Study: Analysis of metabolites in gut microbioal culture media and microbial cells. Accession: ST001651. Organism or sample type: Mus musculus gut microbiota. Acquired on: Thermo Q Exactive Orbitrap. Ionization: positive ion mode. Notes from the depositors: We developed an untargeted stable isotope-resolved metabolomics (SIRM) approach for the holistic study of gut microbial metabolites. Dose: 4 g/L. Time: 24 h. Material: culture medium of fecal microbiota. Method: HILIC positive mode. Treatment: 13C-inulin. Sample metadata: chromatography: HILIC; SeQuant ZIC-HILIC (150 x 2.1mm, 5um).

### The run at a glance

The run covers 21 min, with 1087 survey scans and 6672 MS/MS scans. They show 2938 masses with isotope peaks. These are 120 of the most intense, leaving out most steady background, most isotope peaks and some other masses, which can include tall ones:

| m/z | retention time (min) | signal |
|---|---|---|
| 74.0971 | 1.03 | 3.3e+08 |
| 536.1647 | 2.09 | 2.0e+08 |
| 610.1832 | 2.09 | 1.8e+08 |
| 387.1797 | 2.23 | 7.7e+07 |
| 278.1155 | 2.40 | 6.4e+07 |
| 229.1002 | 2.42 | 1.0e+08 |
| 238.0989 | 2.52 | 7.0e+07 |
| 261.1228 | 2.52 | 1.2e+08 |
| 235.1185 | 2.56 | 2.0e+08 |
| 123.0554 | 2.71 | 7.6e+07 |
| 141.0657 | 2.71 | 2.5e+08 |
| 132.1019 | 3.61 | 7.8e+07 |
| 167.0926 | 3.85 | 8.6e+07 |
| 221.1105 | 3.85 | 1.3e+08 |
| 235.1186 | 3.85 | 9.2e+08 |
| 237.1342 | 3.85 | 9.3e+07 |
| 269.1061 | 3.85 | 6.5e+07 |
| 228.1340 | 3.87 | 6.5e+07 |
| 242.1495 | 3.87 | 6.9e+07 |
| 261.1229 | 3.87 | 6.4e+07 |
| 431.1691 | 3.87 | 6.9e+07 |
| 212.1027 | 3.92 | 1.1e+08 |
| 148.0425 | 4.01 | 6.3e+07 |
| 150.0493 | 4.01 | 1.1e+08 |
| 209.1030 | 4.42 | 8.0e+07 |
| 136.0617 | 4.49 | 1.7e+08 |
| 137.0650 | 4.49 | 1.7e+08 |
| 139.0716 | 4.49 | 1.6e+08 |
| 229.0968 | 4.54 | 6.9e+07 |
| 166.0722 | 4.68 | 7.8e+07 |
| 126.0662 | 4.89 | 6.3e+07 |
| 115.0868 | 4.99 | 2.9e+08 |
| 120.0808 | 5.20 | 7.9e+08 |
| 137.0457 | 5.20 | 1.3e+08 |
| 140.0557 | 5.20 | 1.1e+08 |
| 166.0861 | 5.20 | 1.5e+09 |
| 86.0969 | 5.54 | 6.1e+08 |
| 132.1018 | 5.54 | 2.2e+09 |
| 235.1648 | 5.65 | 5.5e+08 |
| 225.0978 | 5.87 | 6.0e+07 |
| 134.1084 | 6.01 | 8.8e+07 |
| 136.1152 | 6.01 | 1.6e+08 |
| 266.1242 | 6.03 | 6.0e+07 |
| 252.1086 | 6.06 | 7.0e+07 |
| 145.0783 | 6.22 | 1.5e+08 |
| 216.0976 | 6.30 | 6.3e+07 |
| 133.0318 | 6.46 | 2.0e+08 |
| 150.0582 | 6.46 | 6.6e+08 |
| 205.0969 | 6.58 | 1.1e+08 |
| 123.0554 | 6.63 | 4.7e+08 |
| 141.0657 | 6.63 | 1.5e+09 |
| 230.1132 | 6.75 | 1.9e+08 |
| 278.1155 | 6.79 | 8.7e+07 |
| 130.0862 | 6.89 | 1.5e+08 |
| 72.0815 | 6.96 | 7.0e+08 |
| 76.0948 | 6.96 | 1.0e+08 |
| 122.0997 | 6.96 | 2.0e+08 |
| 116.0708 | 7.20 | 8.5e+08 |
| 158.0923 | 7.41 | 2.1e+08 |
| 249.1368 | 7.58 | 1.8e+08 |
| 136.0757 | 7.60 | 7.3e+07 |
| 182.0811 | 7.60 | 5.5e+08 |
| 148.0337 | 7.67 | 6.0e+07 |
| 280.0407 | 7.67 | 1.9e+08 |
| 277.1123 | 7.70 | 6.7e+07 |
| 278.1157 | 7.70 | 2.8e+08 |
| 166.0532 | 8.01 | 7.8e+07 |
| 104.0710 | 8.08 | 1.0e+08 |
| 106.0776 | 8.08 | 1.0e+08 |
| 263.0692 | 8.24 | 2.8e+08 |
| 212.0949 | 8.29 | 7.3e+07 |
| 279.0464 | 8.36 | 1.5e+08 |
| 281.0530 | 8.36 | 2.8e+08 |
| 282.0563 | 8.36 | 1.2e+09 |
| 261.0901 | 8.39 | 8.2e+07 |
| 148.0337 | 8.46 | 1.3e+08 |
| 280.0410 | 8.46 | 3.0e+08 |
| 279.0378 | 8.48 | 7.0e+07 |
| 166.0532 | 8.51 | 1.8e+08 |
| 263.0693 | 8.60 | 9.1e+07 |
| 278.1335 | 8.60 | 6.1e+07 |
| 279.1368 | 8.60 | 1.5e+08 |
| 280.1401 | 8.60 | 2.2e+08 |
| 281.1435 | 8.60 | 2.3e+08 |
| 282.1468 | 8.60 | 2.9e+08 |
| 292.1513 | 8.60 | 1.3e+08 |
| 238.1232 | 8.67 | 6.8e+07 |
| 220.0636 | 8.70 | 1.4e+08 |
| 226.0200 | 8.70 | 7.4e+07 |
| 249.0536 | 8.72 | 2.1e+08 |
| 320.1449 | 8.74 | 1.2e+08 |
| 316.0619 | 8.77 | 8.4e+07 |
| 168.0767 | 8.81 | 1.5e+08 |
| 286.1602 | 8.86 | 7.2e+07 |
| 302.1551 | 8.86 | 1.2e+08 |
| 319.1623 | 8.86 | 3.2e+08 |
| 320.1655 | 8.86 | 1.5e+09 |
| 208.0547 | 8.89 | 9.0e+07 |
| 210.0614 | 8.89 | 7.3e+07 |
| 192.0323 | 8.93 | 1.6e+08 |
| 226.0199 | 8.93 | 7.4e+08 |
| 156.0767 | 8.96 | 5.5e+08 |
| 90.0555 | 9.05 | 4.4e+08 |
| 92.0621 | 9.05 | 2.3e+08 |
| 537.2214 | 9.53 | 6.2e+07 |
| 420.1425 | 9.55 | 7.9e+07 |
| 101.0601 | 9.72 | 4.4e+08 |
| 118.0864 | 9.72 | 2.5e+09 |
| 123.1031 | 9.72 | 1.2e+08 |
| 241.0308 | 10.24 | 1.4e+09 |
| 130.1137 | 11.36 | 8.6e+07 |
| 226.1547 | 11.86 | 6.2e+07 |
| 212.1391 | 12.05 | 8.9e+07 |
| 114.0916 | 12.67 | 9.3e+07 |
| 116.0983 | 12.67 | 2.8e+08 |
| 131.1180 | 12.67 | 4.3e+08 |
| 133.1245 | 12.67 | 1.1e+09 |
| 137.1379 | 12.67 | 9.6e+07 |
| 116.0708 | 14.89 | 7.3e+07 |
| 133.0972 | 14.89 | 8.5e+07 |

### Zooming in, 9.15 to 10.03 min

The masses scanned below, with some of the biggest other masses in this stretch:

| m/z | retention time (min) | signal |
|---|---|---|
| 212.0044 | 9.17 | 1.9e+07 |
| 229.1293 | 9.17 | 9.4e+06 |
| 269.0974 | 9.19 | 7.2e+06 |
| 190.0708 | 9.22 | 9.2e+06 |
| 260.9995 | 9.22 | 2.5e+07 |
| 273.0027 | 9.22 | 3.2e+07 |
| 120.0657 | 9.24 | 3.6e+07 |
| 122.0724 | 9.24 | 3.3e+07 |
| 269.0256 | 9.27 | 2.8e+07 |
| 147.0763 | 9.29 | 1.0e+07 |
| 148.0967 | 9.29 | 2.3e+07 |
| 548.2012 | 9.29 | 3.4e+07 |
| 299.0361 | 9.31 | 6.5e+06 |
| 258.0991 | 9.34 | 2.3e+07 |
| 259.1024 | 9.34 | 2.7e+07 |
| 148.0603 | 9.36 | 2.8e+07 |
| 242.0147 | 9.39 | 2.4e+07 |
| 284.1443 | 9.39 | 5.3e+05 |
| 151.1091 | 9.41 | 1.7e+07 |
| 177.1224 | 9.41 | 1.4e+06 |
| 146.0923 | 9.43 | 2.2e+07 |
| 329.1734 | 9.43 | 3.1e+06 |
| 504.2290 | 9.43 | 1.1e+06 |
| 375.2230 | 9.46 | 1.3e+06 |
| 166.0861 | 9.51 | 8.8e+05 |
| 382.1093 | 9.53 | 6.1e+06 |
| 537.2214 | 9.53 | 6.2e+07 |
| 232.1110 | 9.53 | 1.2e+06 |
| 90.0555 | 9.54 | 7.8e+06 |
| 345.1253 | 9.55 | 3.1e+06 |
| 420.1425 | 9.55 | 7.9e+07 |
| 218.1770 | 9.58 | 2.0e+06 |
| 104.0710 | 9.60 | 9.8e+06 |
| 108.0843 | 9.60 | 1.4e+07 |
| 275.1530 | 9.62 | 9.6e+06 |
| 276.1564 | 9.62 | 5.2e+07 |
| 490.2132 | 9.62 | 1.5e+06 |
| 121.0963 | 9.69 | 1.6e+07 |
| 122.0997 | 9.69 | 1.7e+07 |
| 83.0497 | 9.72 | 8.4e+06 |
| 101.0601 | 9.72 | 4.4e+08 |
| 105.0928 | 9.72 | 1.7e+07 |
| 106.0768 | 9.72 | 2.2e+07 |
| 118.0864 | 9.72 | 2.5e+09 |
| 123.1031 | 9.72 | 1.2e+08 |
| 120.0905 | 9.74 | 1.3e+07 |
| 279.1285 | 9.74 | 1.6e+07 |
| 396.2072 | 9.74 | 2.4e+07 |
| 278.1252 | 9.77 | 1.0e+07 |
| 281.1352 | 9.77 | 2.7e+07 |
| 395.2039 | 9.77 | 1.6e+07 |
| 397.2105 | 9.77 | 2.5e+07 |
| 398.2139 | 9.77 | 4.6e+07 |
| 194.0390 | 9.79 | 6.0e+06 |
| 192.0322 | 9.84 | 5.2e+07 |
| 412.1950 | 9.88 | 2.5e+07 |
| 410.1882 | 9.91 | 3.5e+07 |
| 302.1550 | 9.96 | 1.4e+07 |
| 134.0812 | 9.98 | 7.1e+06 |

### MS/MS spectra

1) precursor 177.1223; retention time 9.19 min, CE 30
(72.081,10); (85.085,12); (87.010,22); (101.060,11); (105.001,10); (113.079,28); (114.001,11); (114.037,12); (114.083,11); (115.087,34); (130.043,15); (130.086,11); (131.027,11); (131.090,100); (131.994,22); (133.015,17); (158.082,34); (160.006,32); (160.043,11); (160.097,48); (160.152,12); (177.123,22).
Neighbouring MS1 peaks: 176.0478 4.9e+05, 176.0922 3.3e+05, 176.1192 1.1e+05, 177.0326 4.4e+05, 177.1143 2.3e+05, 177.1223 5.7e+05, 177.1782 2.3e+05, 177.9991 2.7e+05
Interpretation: Losses from the precursor: NH3 to 160.097. Small ions: 160.097 C7H14NO3+, 115.087 C5H11N2O+, 101.060 C5H9O2+, 72.081 C4H10N+. No formula scored well. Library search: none. The spectrum may be mixed.

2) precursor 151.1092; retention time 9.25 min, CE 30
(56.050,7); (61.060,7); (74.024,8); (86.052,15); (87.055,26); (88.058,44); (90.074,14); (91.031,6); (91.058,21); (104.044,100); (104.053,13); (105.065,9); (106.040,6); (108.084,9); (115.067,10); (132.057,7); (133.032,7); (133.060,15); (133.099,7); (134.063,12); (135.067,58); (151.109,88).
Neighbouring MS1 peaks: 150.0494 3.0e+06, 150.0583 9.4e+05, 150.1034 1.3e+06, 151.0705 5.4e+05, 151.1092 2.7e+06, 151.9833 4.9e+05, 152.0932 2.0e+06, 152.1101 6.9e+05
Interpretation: No formula scored well. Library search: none.

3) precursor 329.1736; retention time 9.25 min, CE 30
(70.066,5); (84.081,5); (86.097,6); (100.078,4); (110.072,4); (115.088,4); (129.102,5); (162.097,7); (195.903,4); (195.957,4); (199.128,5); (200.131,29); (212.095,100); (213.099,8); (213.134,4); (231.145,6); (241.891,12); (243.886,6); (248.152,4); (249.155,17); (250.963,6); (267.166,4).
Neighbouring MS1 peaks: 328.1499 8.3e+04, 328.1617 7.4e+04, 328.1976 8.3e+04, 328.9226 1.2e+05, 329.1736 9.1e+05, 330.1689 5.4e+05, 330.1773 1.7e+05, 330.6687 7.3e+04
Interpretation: Losses from the precursor: C5H7NO3 to 200.131. Small ions: 86.097 C5H12N+, 84.081 C5H10N+, 70.066 C4H8N+. No formula scored well. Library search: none.

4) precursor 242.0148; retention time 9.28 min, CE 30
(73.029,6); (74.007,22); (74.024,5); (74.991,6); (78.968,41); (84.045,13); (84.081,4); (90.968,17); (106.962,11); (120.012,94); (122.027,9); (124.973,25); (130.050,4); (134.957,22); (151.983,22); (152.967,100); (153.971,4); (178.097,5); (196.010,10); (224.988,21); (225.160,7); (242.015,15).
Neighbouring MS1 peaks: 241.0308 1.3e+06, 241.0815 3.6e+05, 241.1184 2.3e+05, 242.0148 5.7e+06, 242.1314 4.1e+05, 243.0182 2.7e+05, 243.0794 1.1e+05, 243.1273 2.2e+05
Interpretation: Tentatively 3-Mercaptolactate-cysteine disulfide, NC(CSSCC(O)C(=O)O)C(=O)O or a related isomer (C6H11NO5S2, [M+H]+). Class: Carboxylic acids and derivatives.
Structure candidates for C6H11NO5S2 [M+H]+, most likely first:
  0.32 3-Mercaptolactate-cysteine disulfide, NC(CSSCC(O)C(=O)O)C(=O)O
  0.68 other
Assigned peaks:
  73.029 = C3H5O2+
  74.007 = C2H4NS+
  74.024 = C2H4NO2+
  74.991 = C2H3OS+
  78.968 = CH3S2+
  84.045 = C4H6NO+
  84.081 = C5H10N+
  90.968 = C2H3S2+
  106.962 = C2H3OS2+
  120.012 = C3H6NO2S+
  122.027 = C3H8NO2S+
  124.973 = C2H5O2S2+
  134.957 = C3H3O2S2+
  151.983 = C3H6NO2S2+ (C3H6O3 lost)
  152.967 = C3H5O3S2+ (C3H7NO2 lost)
  196.010 = C5H10NO3S2+ (CH2O2 lost)
  224.988 = C6H9O5S2+ (NH3 lost)
  242.015 = C6H12NO5S2+ precursor

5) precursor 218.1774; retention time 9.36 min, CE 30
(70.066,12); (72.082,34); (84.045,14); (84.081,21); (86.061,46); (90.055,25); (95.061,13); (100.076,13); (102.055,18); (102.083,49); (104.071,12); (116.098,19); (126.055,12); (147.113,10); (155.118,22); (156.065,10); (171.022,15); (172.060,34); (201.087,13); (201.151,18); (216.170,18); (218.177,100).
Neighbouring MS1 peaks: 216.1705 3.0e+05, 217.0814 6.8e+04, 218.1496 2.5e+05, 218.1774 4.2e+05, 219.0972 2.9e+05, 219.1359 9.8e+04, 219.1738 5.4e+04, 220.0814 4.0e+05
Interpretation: Losses from the precursor: NH3 to 201.151. Small ions: 104.071 C4H10NO2+, 102.055 C4H8NO2+, 100.076 C5H10NO+, 90.055 C3H8NO2+, 86.061 C4H8NO+, 84.081 C5H10N+, 72.082 C4H10N+, 70.066 C4H8N+. No formula scored well. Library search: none.

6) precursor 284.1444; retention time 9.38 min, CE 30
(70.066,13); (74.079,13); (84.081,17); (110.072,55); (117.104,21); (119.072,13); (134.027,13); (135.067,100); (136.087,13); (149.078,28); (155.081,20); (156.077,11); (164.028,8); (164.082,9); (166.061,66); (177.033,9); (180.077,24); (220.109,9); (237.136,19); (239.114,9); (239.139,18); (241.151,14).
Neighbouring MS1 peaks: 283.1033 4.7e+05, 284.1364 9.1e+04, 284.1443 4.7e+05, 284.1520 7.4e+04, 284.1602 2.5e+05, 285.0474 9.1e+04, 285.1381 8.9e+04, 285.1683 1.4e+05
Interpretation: Small ions: 156.077 C6H10N3O2+, 136.087 C7H10N3+, 84.081 C5H10N+, 70.066 C4H8N+. No formula scored well. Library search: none. The spectrum may be mixed.

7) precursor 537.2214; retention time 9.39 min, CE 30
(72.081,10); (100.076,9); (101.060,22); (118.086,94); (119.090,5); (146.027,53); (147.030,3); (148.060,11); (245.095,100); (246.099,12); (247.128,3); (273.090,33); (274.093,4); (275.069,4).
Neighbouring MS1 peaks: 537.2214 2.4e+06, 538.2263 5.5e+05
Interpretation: Small ions: 118.086 C5H12NO2+, 101.060 C5H9O2+, 100.076 C5H10NO+, 72.081 C4H10N+. No formula scored well. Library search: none.

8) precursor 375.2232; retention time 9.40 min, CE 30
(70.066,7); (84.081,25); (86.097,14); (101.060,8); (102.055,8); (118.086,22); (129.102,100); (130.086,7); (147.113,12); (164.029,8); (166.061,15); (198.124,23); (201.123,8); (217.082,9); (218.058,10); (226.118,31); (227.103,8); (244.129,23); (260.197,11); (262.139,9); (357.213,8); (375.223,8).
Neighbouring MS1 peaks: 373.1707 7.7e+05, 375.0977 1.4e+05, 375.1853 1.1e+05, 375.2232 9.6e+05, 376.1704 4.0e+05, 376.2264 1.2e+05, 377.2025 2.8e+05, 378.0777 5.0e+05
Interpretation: Likely formula C16H30N4O6 ([M+H]+, ion C16H31N4O6+).
Assigned peaks:
  70.066 = C4H8N+
  84.081 = C5H10N+
  86.097 = C5H12N+
  101.060 = C5H9O2+
  102.055 = C4H8NO2+
  118.086 = C5H12NO2+
  129.102 = C6H13N2O+
  130.086 = C6H12NO2+
  147.113 = C6H15N2O2+
  166.061 = C7H8N3O2+
  198.124 = C9H16N3O2+
  201.123 = C9H17N2O3+
  217.082 = C8H13N2O5+
  226.118 = C10H16N3O3+
  227.103 = C10H15N2O4+
  244.129 = C10H18N3O4+
  260.197 = C12H26N3O3+
  262.139 = C10H20N3O5+
  357.213 = C16H29N4O5+ (H2O lost)

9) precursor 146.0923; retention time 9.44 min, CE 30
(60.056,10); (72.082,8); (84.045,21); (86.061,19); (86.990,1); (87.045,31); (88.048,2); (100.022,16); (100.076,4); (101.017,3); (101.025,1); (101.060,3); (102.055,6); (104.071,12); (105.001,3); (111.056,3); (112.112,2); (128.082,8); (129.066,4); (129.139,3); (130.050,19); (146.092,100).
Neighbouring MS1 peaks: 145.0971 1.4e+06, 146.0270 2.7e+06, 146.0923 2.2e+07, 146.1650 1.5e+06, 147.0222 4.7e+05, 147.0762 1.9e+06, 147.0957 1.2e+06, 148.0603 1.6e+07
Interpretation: Ion formula C5H12N3O2+; adduct and structure open.
Assigned peaks:
  72.082 = C4H10N+ (CH2N2O2 lost)
  84.045 = C4H6NO+ (CH6N2O lost)
  86.061 = C4H8NO+ (CH4N2O lost)
  87.045 = C4H7O2+ (CH5N3 lost)
  102.055 = C4H8NO2+ (CH4N2 lost)
  104.071 = C4H10NO2+ (CH2N2 lost)
  111.056 = C5H7N2O+ (H2O + NH3 lost)
  128.082 = C5H10N3O+ (H2O lost)
  129.066 = C5H9N2O2+ (NH3 lost)
  146.092 = C5H12N3O2+ precursor

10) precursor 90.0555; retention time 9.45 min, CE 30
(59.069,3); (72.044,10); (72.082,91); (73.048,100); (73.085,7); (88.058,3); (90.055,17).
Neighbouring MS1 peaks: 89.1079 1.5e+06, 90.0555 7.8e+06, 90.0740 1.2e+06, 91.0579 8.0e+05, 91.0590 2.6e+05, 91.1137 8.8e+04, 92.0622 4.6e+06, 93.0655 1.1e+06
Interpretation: Ion formula C3H8NO2+; adduct and structure open. Much of the strong signal is not assigned to this ion.

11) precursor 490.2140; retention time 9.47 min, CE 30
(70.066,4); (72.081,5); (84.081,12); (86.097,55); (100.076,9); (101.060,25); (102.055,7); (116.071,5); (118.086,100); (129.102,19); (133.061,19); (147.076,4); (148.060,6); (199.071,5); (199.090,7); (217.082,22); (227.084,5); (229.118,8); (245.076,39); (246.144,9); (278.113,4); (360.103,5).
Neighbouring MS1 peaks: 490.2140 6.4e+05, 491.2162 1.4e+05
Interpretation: Tentative composition C19H32N5O10+. The call may need more than this one scan.
Assigned peaks:
  70.066 = C4H8N+
  72.081 = C4H10N+
  84.081 = C5H10N+
  86.097 = C5H12N+
  100.076 = C5H10NO+
  101.060 = C5H9O2+
  102.055 = C4H8NO2+
  116.071 = C5H10NO2+
  118.086 = C5H12NO2+
  129.102 = C6H13N2O+
  133.061 = C4H9N2O3+
  147.076 = C5H11N2O3+
  148.060 = C5H10NO4+
  199.071 = C8H11N2O4+
  217.082 = C8H13N2O5+
  229.118 = C10H17N2O4+
  245.076 = C9H13N2O6+
  246.144 = C10H20N3O4+
  360.103 = C13H18N3O9+

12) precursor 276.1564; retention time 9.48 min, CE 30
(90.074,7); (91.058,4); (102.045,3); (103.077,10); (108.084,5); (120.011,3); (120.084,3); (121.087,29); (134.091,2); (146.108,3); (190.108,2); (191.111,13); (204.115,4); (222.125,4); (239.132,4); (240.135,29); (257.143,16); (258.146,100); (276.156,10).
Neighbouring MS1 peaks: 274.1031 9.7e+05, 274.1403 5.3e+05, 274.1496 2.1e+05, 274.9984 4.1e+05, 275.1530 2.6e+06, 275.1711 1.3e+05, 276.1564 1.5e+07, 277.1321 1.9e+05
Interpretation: Losses from the precursor: H2O to 258.146, 2 H2O to 240.135. Candidate ion formulas, none certain: C11H22N3O5+, score 0.21. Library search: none.

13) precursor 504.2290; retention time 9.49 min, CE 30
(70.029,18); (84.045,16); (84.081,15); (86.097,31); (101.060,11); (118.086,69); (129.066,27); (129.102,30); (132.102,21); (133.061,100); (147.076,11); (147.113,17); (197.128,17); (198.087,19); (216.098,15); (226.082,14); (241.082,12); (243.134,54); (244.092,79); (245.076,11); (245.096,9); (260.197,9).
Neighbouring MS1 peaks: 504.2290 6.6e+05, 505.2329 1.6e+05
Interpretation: Likely formula C20H33N5O10 ([M+H]+, ion C20H34N5O10+).
Assigned peaks:
  70.029 = C3H4NO+
  84.045 = C4H6NO+
  84.081 = C5H10N+
  86.097 = C5H12N+
  101.060 = C5H9O2+
  118.086 = C5H12NO2+
  129.066 = C5H9N2O2+
  129.102 = C6H13N2O+
  132.102 = C6H14NO2+
  133.061 = C4H9N2O3+
  147.076 = C5H11N2O3+
  147.113 = C6H15N2O2+
  197.128 = C10H17N2O2+
  198.087 = C8H12N3O3+
  216.098 = C8H14N3O4+
  226.082 = C9H12N3O4+
  241.082 = C10H13N2O5+
  243.134 = C11H19N2O4+
  244.092 = C9H14N3O5+
  245.076 = C9H13N2O6+
  260.197 = C12H26N3O3+

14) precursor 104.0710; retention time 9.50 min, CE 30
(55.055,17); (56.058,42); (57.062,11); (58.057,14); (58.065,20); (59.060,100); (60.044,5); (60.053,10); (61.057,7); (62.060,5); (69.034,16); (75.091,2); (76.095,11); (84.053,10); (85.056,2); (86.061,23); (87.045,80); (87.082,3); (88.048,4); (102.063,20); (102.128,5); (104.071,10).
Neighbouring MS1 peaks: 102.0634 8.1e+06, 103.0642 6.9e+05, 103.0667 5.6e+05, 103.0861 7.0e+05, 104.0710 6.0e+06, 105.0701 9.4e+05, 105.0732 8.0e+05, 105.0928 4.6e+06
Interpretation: Ion formula C4H10NO2+; adduct and structure open. Possibly formed in the source. Much of the strong signal is not assigned to this ion.

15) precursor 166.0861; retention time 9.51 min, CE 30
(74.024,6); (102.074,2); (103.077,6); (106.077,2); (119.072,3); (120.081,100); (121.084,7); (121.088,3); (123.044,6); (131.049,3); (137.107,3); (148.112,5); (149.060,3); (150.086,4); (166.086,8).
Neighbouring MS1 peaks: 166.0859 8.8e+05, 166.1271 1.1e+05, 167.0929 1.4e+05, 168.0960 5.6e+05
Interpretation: [M+H]+ of C9H11NO2, probably Phenylalanine, NC(Cc1ccccc1)C(=O)O.
Structure candidates for C9H11NO2 [M+H]+, most likely first:
  0.85 Phenylalanine, NC(Cc1ccccc1)C(=O)O
  0.15 other
Assigned peaks:
  74.024 = C2H4NO2+ (C7H8 lost)
  120.081 = C8H10N+ phenylalanine immonium
  123.044 = C7H7O2+ (C2H5N lost)
  166.086 = C9H12NO2+ precursor

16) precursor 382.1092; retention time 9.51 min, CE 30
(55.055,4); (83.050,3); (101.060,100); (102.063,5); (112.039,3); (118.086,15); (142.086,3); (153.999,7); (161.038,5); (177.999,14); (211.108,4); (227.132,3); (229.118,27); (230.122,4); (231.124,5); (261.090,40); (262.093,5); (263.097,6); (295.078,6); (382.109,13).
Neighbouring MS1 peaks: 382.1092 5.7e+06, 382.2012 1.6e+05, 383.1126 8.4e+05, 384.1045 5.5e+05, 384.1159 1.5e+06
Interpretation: Likely formula C13H23N3O6S2 ([M+H]+, ion C13H24N3O6S2+). Class: Carboxylic acids and derivatives.
Assigned peaks:
  101.060 = C5H9O2+
  118.086 = C5H12NO2+
  153.999 = C3H8NO2S2+
  161.038 = C5H9N2O2S+
  177.999 = C5H8NO2S2+
  229.118 = C10H17N2O4+
  261.090 = C10H17N2O4S+
  295.078 = C10H19N2O4S2+ (C3H5NO2 lost)
  382.109 = C13H24N3O6S2+ precursor

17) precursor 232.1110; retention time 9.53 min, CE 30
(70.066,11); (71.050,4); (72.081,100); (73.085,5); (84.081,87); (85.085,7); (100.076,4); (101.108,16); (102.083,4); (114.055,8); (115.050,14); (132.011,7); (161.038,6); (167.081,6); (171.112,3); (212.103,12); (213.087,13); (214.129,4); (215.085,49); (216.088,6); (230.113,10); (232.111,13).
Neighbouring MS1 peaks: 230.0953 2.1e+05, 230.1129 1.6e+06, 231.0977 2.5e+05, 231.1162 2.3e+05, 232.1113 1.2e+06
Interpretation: Likely formula C9H17N3O2S ([M+H]+, ion C9H18N3O2S+).
Assigned peaks:
  70.066 = C4H8N+
  71.050 = C4H7O+
  72.081 = C4H10N+
  84.081 = C5H10N+
  100.076 = C5H10NO+
  101.108 = C5H13N2+
  114.055 = C5H8NO2+
  115.050 = C4H7N2O2+
  132.011 = C4H6NO2S+
  161.038 = C5H9N2O2S+ (C4H9N lost)
  167.081 = C8H11N2O2+
  215.085 = C9H15N2O2S+ (NH3 lost)
  232.111 = C9H18N3O2S+ precursor

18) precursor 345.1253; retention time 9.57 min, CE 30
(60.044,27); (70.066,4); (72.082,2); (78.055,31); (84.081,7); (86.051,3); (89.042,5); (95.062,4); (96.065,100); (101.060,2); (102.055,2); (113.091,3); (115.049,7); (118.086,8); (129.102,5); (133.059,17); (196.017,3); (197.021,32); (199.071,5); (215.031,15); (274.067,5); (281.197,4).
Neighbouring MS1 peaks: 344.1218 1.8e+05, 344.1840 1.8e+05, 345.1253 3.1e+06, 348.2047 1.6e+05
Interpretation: Small ions: 118.086 C5H12NO2+, 84.081 C5H10N+, 78.055 C2H8NO2+, 60.044 C2H6NO+. No formula scored well. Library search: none.

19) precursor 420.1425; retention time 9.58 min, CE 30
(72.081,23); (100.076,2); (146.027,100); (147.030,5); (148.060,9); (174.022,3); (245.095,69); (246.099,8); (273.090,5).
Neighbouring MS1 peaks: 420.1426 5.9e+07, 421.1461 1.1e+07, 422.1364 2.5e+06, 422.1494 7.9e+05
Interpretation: Likely formula C16H25N3O8S ([M+H]+, ion C16H26N3O8S+).
Assigned peaks:
  72.081 = C4H10N+
  146.027 = C5H8NO2S+
  148.060 = C5H10NO4+
  245.095 = C10H17N2O3S+
  273.090 = C11H17N2O4S+

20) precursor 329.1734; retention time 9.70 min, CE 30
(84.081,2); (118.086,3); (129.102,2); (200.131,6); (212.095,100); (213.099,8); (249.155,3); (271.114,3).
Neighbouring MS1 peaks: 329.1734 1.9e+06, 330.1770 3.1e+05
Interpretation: Candidate ion formulas, none certain: C14H26N4O3P+, score 0.22. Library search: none.

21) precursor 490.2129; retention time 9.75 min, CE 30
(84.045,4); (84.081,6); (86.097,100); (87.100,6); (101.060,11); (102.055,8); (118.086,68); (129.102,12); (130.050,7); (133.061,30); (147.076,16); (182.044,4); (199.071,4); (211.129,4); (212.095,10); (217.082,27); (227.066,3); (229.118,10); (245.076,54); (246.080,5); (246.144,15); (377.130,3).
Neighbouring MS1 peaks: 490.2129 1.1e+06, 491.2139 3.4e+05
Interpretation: Probably not a sample metabolite as such: magnesium adduct ion, MgC18H34N4O10+.

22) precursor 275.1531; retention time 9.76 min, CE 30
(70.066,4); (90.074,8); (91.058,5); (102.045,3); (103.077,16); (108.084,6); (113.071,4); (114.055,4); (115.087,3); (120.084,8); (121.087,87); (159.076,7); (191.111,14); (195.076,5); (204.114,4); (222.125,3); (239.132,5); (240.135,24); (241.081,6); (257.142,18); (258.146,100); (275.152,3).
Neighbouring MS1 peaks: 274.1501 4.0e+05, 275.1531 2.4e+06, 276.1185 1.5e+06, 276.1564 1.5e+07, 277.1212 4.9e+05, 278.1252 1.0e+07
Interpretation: Losses from the precursor: H2O to 257.142. No formula scored well. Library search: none.

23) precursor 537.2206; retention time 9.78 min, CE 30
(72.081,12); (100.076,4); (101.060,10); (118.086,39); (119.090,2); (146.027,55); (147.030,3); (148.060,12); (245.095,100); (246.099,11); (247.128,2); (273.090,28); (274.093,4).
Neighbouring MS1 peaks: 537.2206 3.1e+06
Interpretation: Small ions: 118.086 C5H12NO2+, 101.060 C5H9O2+, 72.081 C4H10N+. No formula scored well. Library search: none.

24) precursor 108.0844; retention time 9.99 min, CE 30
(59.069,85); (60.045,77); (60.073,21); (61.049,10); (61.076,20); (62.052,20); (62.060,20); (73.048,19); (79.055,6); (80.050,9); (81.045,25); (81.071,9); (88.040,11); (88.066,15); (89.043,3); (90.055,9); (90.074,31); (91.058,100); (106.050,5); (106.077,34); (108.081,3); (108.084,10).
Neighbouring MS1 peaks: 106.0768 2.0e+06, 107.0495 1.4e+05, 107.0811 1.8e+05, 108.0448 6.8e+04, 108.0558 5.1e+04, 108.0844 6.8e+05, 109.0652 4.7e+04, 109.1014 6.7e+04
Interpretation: Losses from the precursor: NH3 to 91.058, H2O to 90.074, H2O + NH3 to 73.048. No formula scored well. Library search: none.

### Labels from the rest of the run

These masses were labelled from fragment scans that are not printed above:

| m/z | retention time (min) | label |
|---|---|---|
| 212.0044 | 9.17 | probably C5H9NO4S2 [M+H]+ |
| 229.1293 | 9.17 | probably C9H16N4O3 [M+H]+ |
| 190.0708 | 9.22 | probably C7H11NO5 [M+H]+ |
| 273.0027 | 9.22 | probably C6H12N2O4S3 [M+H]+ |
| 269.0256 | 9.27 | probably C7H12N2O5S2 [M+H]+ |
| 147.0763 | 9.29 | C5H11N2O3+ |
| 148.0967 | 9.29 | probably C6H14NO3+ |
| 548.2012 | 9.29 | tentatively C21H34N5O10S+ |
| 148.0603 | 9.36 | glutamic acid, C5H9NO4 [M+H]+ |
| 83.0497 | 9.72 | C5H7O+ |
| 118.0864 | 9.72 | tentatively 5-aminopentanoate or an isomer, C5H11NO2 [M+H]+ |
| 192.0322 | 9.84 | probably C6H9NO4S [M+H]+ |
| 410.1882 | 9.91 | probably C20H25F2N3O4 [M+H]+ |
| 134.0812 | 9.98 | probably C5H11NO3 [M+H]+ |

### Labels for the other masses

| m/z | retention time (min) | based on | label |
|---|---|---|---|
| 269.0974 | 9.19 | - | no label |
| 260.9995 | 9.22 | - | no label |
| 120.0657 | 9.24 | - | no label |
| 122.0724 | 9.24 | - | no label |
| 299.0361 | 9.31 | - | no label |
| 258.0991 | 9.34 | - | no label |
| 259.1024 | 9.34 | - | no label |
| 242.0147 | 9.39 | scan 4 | tentatively 3-Mercaptolactate-cysteine disulfide or an isomer, C6H11NO5S2 [M+H]+ |
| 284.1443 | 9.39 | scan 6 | no label |
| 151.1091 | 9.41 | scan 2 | no label |
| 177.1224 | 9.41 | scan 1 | no label |
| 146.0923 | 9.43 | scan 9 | C5H12N3O2+ |
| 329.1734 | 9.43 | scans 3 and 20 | no label |
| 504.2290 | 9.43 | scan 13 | probably C20H33N5O10 [M+H]+ |
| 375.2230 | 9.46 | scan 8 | probably C16H30N4O6 [M+H]+ |
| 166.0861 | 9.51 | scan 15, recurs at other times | likely Phenylalanine, C9H11NO2 [M+H]+ (perhaps background, or a peak's tail) |
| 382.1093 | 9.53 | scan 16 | probably C13H23N3O6S2 [M+H]+ |
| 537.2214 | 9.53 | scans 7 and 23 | no label |
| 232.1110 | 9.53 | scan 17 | probably C9H17N3O2S [M+H]+ |
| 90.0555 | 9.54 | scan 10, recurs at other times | probably C3H8NO2+ (the spectrum may be mixed) (perhaps background, or a peak's tail) |
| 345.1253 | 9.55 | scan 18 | no label |
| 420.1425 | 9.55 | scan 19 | probably C16H25N3O8S [M+H]+ |
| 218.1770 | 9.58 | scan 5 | no label |
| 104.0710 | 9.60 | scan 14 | probably C4H10NO2+ (the spectrum may be mixed) |
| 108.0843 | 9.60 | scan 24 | no label |
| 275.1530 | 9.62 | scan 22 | no label |
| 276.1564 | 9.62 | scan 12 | no label |
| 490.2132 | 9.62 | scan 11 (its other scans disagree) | tentatively C19H32N5O10+ |
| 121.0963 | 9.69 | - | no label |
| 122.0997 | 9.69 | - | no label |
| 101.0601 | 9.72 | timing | probably [M+H-NH3]+ of the molecule that gives 118.0864 (tentatively 5-aminopentanoate or an isomer) |
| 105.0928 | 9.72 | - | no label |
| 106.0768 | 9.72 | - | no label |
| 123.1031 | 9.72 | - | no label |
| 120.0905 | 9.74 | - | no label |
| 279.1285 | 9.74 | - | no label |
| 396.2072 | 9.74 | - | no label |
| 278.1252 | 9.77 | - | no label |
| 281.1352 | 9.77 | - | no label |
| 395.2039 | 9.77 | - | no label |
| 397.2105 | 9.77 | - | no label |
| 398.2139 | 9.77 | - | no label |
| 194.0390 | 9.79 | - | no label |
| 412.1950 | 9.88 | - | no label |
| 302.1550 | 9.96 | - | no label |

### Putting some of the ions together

- At 9.72 min, 2 masses probably come from one molecule, tentatively 5-aminopentanoate or an isomer (C5H11NO2): 118.0864 [M+H]+ and 101.0601 [M+H-NH3]+.